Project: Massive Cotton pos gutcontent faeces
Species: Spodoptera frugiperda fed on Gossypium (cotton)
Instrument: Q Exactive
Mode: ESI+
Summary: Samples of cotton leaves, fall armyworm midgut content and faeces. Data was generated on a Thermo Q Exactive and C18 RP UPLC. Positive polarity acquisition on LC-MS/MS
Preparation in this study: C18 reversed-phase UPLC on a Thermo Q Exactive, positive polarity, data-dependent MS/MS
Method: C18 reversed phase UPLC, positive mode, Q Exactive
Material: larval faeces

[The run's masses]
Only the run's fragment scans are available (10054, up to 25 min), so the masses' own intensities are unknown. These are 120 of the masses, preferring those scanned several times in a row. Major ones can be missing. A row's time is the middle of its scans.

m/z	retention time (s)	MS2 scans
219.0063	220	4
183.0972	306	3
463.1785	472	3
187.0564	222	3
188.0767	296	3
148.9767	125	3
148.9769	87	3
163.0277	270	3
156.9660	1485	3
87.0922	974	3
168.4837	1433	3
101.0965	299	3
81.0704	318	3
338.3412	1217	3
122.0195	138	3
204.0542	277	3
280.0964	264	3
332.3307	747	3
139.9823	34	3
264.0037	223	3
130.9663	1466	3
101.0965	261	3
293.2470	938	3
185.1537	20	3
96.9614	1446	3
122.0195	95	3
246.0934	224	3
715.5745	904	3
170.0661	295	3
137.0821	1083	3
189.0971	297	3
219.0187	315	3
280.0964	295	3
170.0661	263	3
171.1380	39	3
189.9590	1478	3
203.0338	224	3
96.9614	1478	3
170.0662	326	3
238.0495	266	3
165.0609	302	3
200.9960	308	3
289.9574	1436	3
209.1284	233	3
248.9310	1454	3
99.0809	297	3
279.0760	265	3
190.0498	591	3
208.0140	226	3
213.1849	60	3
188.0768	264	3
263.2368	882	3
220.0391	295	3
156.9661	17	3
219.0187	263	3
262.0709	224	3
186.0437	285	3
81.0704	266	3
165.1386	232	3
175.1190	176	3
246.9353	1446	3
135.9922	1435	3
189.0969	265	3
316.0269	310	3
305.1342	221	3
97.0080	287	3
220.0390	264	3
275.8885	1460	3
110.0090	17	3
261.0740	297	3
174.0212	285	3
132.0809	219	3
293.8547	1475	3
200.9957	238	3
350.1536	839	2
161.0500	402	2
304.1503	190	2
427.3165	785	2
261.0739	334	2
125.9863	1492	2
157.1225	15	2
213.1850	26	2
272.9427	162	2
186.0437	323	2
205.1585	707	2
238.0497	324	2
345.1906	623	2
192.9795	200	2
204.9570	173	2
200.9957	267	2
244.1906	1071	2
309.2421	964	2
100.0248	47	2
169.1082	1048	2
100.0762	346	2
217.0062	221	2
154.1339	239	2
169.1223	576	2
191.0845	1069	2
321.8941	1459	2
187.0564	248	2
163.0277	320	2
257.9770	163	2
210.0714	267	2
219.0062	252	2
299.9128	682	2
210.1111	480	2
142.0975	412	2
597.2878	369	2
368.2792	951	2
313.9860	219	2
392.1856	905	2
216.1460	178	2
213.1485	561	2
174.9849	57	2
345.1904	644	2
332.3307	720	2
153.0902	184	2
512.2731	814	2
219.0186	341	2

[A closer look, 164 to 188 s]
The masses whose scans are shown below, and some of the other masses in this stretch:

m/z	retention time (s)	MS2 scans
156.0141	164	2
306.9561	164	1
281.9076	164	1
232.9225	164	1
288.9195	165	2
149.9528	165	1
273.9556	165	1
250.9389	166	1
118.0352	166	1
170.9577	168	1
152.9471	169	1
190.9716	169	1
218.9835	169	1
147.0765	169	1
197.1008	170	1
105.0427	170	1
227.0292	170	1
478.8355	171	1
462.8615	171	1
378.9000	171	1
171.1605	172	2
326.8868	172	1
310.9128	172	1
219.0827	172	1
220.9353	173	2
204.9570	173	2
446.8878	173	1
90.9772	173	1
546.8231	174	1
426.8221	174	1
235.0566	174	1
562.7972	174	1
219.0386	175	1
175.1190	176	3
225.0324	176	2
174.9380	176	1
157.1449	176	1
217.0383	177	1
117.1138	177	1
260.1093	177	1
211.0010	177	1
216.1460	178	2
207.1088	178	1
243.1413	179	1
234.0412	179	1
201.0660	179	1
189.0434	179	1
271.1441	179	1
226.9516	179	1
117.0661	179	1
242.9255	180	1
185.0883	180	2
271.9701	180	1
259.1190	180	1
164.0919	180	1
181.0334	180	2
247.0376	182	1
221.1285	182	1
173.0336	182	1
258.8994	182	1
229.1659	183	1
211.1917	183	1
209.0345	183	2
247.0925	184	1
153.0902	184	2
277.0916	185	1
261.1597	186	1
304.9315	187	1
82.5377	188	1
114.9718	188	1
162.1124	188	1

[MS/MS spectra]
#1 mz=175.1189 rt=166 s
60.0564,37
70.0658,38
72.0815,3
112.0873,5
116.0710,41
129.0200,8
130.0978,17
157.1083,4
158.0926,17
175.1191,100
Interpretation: Fragments: 116.0710 C5H10NO2+, 70.0658 C4H8N+. Arginine, C6H14N4O2, [M+H]+, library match (level 2). SMILES NC(N)=NCCCC(N)C(=O)O. Compound class: Organic acids and derivatives / Carboxylic acids and derivatives.

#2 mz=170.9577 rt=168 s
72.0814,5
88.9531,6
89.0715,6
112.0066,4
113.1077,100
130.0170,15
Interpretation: No formula scored well. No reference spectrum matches.

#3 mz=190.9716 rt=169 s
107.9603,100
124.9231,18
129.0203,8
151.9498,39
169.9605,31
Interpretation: Likely inorganic or metal-containing ion. (p = 0.65)

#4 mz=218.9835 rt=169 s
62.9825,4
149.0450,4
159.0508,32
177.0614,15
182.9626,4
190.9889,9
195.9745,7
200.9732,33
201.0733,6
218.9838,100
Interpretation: Losses from the precursor: H2O to 200.9732, CO to 190.9889, 2 H2O to 182.9626. Best ion formula, uncertain: C7H4N2NaO3S+. This spectrum alone may not be enough to confirm it.

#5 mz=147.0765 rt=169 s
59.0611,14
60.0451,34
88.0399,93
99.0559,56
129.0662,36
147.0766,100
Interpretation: Assigned ions: 129.0662 C5H9N2O2+, 99.0559 C4H7N2O+, 88.0399 C3H6NO2+. Likely formula C5H10N2O3 ([M+H]+, ion C5H11N2O3+). (p = 0.85)

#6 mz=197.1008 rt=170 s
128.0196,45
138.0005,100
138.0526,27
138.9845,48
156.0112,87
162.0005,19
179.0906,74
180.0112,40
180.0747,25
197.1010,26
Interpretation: Losses from the precursor: NH3 to 180.0747, H2O to 179.0906. Fragment formulas: 180.0747 C6H11N3NaO2+, 179.0906 C6H12N4NaO+, 138.0526 C5H9NNaO2+. The ion is C6H14N4NaO2+. Much of the strong signal is not assigned to this ion.

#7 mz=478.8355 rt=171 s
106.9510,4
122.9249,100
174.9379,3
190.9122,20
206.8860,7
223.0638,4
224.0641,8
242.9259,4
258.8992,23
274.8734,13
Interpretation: Likely inorganic or metal-containing ion. (p = 0.80)

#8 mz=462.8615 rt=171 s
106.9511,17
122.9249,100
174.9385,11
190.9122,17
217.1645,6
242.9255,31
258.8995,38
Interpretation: Likely inorganic or metal-containing ion. (p = 0.80)

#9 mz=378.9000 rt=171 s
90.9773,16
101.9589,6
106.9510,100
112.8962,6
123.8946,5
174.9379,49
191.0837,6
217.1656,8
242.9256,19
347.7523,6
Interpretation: Likely inorganic or metal-containing ion. (p = 0.80)

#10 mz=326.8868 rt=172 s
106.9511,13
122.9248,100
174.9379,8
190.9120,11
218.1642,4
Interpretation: Likely inorganic or metal-containing ion. (p = 0.80)

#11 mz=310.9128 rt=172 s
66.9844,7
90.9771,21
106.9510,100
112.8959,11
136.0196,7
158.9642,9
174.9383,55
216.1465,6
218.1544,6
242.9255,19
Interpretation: Likely inorganic or metal-containing ion. (p = 0.80)

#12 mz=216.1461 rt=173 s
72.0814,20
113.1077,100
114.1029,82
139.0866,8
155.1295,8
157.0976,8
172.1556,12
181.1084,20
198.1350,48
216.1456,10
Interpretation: Fragments: 198.1350 C8H16N5O+, 181.1084 C8H13N4O+, 172.1556 C7H18N5+, 114.1029 C5H12N3+, 113.1077 C6H13N2+, 72.0814 C4H10N+. Likely formula C8H17N5O2 ([M+H]+, ion C8H18N5O2+). (p = 0.93)

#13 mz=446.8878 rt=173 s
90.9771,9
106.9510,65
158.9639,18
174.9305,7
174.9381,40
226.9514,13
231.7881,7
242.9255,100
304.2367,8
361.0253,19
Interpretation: Likely inorganic or metal-containing ion. (p = 0.80)

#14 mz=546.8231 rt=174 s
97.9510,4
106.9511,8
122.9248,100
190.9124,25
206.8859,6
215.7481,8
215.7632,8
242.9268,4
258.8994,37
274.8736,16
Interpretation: Likely inorganic or metal-containing ion. (p = 0.80)

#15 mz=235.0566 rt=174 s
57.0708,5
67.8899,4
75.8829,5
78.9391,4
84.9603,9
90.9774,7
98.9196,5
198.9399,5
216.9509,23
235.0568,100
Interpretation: Best ion formula, uncertain: C6H13KN4NaO2+. Another ion of the same compound would help confirm this.

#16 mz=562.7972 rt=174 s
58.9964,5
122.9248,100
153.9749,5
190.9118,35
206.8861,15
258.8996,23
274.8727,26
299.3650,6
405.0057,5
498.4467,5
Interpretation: Likely inorganic or metal-containing ion. (p = 0.80)

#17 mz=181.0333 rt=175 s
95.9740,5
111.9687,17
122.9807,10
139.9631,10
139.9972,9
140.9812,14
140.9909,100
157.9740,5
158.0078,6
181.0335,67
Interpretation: Likely inorganic or metal-containing ion. (p = 0.80)

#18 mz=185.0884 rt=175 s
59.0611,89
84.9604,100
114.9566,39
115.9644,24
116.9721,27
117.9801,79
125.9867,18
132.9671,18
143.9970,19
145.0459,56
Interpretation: No formula scored well. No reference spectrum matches.

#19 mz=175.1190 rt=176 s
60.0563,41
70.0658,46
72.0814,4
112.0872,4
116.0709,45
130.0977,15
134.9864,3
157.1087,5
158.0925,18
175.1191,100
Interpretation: Assigned ions: 158.0925 C6H12N3O2+, 130.0977 C5H12N3O+, 116.0709 C5H10NO2+, 70.0658 C4H8N+. Neutral formula C6H14N4O2 ([M+H]+); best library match Arginine, SMILES NC(N)=NCCCC(N)C(=O)O. A positional isomer or stereoisomer could give the same spectrum. Belongs to Organic acids and derivatives / Carboxylic acids and derivatives.

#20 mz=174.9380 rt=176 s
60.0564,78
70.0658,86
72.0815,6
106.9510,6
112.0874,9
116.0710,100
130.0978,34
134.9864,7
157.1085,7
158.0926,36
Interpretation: No formula scored well. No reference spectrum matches.

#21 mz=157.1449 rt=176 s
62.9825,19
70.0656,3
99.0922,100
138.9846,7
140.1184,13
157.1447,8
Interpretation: Assigned ions: 140.1184 C7H14N3+, 99.0922 C5H11N2+. Likely formula C7H16N4 ([M+H]+, ion C7H17N4+). (p = 0.94).
Chance of each structure for C7H16N4 [M+H]+: 1,3,5,8-tetrazaspiro[5.5]undecane, C1CNCC2(C1)NCNCN2 9%; 1,3,5,9-tetrazaspiro[5.5]undecane, C1CC2(CCN1)NCNCN2 5%; 1,3,5,7-tetrazabicyclo[5.3.1]undecane, C1CN2CNCNCN(C1)C2 3%; not listed 83%

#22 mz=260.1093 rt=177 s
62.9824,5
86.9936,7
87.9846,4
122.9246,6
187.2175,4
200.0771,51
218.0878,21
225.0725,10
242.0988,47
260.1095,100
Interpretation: Appears at about the same time as scan 12, and together they fit one molecule, C8H17N5O2, as [M+H]+ there and [M+2Na-H]+ here. Going by this scan only: Losses from the precursor: H2O to 242.0988, H2O + NH3 to 225.0725. No formula scored well. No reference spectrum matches.

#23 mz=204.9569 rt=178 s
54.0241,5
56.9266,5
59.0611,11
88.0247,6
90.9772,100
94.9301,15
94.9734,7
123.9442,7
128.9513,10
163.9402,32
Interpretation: Likely inorganic or metal-containing ion. (p = 0.80)

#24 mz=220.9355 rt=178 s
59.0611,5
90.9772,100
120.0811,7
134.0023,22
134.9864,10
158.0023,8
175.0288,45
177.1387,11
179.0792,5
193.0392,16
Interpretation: No formula scored well. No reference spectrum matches.

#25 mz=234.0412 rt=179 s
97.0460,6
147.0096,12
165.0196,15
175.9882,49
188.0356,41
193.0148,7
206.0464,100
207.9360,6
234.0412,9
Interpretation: Losses from the precursor: CO to 206.0464, CH2O2 to 188.0356. No formula scored well. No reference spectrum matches.

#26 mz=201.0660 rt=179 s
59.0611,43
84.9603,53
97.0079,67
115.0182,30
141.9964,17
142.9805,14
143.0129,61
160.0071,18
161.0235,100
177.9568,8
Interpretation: Likely calcium adduct ion: CaC5H13N4O2+. (p = 0.51)

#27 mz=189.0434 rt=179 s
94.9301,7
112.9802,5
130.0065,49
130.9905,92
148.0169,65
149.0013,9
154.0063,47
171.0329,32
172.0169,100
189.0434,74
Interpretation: Losses from the precursor: NH3 to 172.0169, H2O to 171.0329, H2O + NH3 to 154.0063. No formula scored well. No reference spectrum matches.

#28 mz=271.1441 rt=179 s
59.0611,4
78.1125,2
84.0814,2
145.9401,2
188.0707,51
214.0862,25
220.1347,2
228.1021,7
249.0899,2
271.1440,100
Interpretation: Peaks explained: 214.0862 C13H12NO2+, 188.0707 C11H10NO2+. The ion is C16H19N2O2+. (p = 0.98)

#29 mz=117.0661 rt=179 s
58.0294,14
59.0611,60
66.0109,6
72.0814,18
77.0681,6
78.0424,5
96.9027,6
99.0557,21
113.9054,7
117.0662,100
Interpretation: Losses from the precursor: H2O to 99.0557. Assigned product ions: 99.0557 C4H7N2O+, 59.0611 C2H7N2+, 58.0294 C2H4NO+. Likely formula C4H8N2O2 ([M+H]+, ion C4H9N2O2+). (p = 0.70).
Chance of each structure for C4H8N2O2 [M+H]+: CC(=O)NNC(C)=O 28%; 2-(aminomethyl)-1,3-oxazolidin-5-one, NCC1NCC(=O)O1 4%; not listed 68%

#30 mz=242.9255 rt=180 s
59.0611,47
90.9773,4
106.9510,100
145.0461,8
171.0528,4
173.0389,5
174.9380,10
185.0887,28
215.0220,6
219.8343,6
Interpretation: Likely salt cluster ion: C3H3O6Na3K+. (p = 0.95)

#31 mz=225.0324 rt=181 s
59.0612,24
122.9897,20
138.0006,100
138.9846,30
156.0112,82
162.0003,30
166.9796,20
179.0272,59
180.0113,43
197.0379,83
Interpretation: Losses from the precursor: CO to 197.0379, CH3NO to 180.0113, CH2O2 to 179.0272. No formula scored well. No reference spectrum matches.

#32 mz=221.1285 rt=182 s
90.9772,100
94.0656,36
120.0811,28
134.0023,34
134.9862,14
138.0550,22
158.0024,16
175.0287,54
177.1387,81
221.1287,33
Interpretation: Losses from the precursor: CO2 to 177.1387. Fragments: 177.1387 C11H17N2+, 120.0811 C8H10N+, 94.0656 C6H8N+. Best ion formula, uncertain: C12H17N2O2+. Much of the strong signal is not assigned to this ion.

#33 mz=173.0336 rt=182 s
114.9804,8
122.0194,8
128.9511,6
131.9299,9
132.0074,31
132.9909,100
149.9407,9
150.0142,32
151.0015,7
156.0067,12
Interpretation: Losses from the precursor: NH3 to 156.0067. No formula scored well. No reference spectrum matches.

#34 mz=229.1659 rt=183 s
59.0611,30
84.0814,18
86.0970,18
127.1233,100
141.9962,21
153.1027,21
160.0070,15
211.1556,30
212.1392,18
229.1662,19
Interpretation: Likely formula C10H20N4O2 ([M+H]+, ion C10H21N4O2+). (p = 0.90).
Chance of each structure for C10H20N4O2 [M+H]+: CC(N)=NCCCCC(N=C(C)N)C(=O)O (in silico) 15%; not listed 85%

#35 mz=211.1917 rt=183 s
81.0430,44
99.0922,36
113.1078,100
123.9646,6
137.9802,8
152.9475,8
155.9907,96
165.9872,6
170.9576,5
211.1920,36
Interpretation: The ion is C11H23N4+. Another ion of the same compound would help confirm this.

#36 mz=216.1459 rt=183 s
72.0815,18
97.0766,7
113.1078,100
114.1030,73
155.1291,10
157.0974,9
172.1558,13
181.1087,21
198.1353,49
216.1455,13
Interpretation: Peaks explained: 198.1353 C8H16N5O+, 181.1087 C8H13N4O+, 114.1030 C5H12N3+, 113.1078 C6H13N2+. Likely formula C8H17N5O2 ([M+H]+, ion C8H18N5O2+). (p = 0.93)

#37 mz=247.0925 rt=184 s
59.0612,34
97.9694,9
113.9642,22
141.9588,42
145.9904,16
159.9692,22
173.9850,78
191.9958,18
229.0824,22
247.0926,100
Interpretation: Losses from the precursor: H2O to 229.0824. No formula scored well. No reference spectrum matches.

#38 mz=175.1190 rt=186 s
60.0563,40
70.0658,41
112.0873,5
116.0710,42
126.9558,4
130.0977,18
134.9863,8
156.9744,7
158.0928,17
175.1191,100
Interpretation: Assigned product ions: 130.0977 C5H12N3O+, 116.0710 C5H10NO2+, 70.0658 C4H8N+. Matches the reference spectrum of Arginine. Formula C6H14N4O2, ion [M+H]+, structure NC(N)=NCCCC(N)C(=O)O. A positional isomer or stereoisomer could give the same spectrum. Belongs to Carboxylic acids and derivatives.

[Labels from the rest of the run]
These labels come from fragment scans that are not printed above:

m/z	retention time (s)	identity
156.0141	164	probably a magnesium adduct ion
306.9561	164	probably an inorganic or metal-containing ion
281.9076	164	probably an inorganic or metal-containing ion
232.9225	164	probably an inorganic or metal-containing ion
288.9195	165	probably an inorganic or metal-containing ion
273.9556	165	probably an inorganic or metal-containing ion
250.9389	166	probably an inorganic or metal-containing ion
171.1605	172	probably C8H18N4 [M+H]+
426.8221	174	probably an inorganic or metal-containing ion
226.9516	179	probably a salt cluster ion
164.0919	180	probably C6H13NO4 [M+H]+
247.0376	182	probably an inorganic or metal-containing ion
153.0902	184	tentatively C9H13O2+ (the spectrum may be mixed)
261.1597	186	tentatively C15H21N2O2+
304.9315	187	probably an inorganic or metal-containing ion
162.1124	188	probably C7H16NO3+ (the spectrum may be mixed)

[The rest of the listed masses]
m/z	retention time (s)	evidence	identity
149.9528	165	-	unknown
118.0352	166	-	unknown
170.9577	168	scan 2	unknown
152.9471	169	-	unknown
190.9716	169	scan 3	probably an inorganic or metal-containing ion
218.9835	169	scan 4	tentatively C7H4N2NaO3S+
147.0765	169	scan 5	probably C5H10N2O3 [M+H]+
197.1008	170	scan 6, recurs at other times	probably C6H14N4NaO2+ (the spectrum may be mixed) (perhaps background, or a peak's tail)
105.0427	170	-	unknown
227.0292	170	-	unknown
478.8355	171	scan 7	probably an inorganic or metal-containing ion
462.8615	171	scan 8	probably an inorganic or metal-containing ion
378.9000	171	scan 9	probably an inorganic or metal-containing ion
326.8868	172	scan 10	probably an inorganic or metal-containing ion
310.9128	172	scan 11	probably an inorganic or metal-containing ion
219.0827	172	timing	probably [M+2Na-H]+ of the molecule that gives 175.1190 (putatively Arginine)
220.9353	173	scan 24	unknown
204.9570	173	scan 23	probably an inorganic or metal-containing ion
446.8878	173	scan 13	probably an inorganic or metal-containing ion
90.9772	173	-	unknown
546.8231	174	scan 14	probably an inorganic or metal-containing ion
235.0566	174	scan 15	tentatively C6H13KN4NaO2+
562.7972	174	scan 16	probably an inorganic or metal-containing ion
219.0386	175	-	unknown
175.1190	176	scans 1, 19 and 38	putatively Arginine, C6H14N4O2 [M+H]+
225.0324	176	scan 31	unknown
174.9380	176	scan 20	unknown
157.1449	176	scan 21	probably C7H16N4 [M+H]+
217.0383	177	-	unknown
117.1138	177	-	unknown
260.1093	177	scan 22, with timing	probably [M+2Na-H]+ of the molecule that gives 216.1460 (C8H17N5O2)
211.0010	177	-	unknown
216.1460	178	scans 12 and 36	probably C8H17N5O2 [M+H]+
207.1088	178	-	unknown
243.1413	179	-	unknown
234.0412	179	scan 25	unknown
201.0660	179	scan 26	probably a calcium adduct ion
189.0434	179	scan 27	unknown
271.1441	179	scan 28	C16H19N2O2+
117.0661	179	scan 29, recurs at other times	probably C4H8N2O2 [M+H]+ (perhaps background, or a peak's tail)
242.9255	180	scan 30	probably a salt cluster ion
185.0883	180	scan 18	unknown
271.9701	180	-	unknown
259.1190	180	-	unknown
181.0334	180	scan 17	probably an inorganic or metal-containing ion
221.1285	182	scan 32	tentatively C12H17N2O2+ (the spectrum may be mixed)
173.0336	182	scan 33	unknown
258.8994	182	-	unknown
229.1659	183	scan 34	probably C10H20N4O2 [M+H]+
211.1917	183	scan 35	probably C11H23N4+
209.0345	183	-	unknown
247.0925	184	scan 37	unknown
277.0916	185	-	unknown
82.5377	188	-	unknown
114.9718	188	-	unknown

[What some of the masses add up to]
- At 176 s, 2 masses probably come from one molecule, putatively Arginine (C6H14N4O2): 175.1190 [M+H]+ and 219.0827 [M+2Na-H]+.
- At 178 s, 2 masses probably come from one molecule, C8H17N5O2: 216.1460 [M+H]+ and 260.1093 [M+2Na-H]+.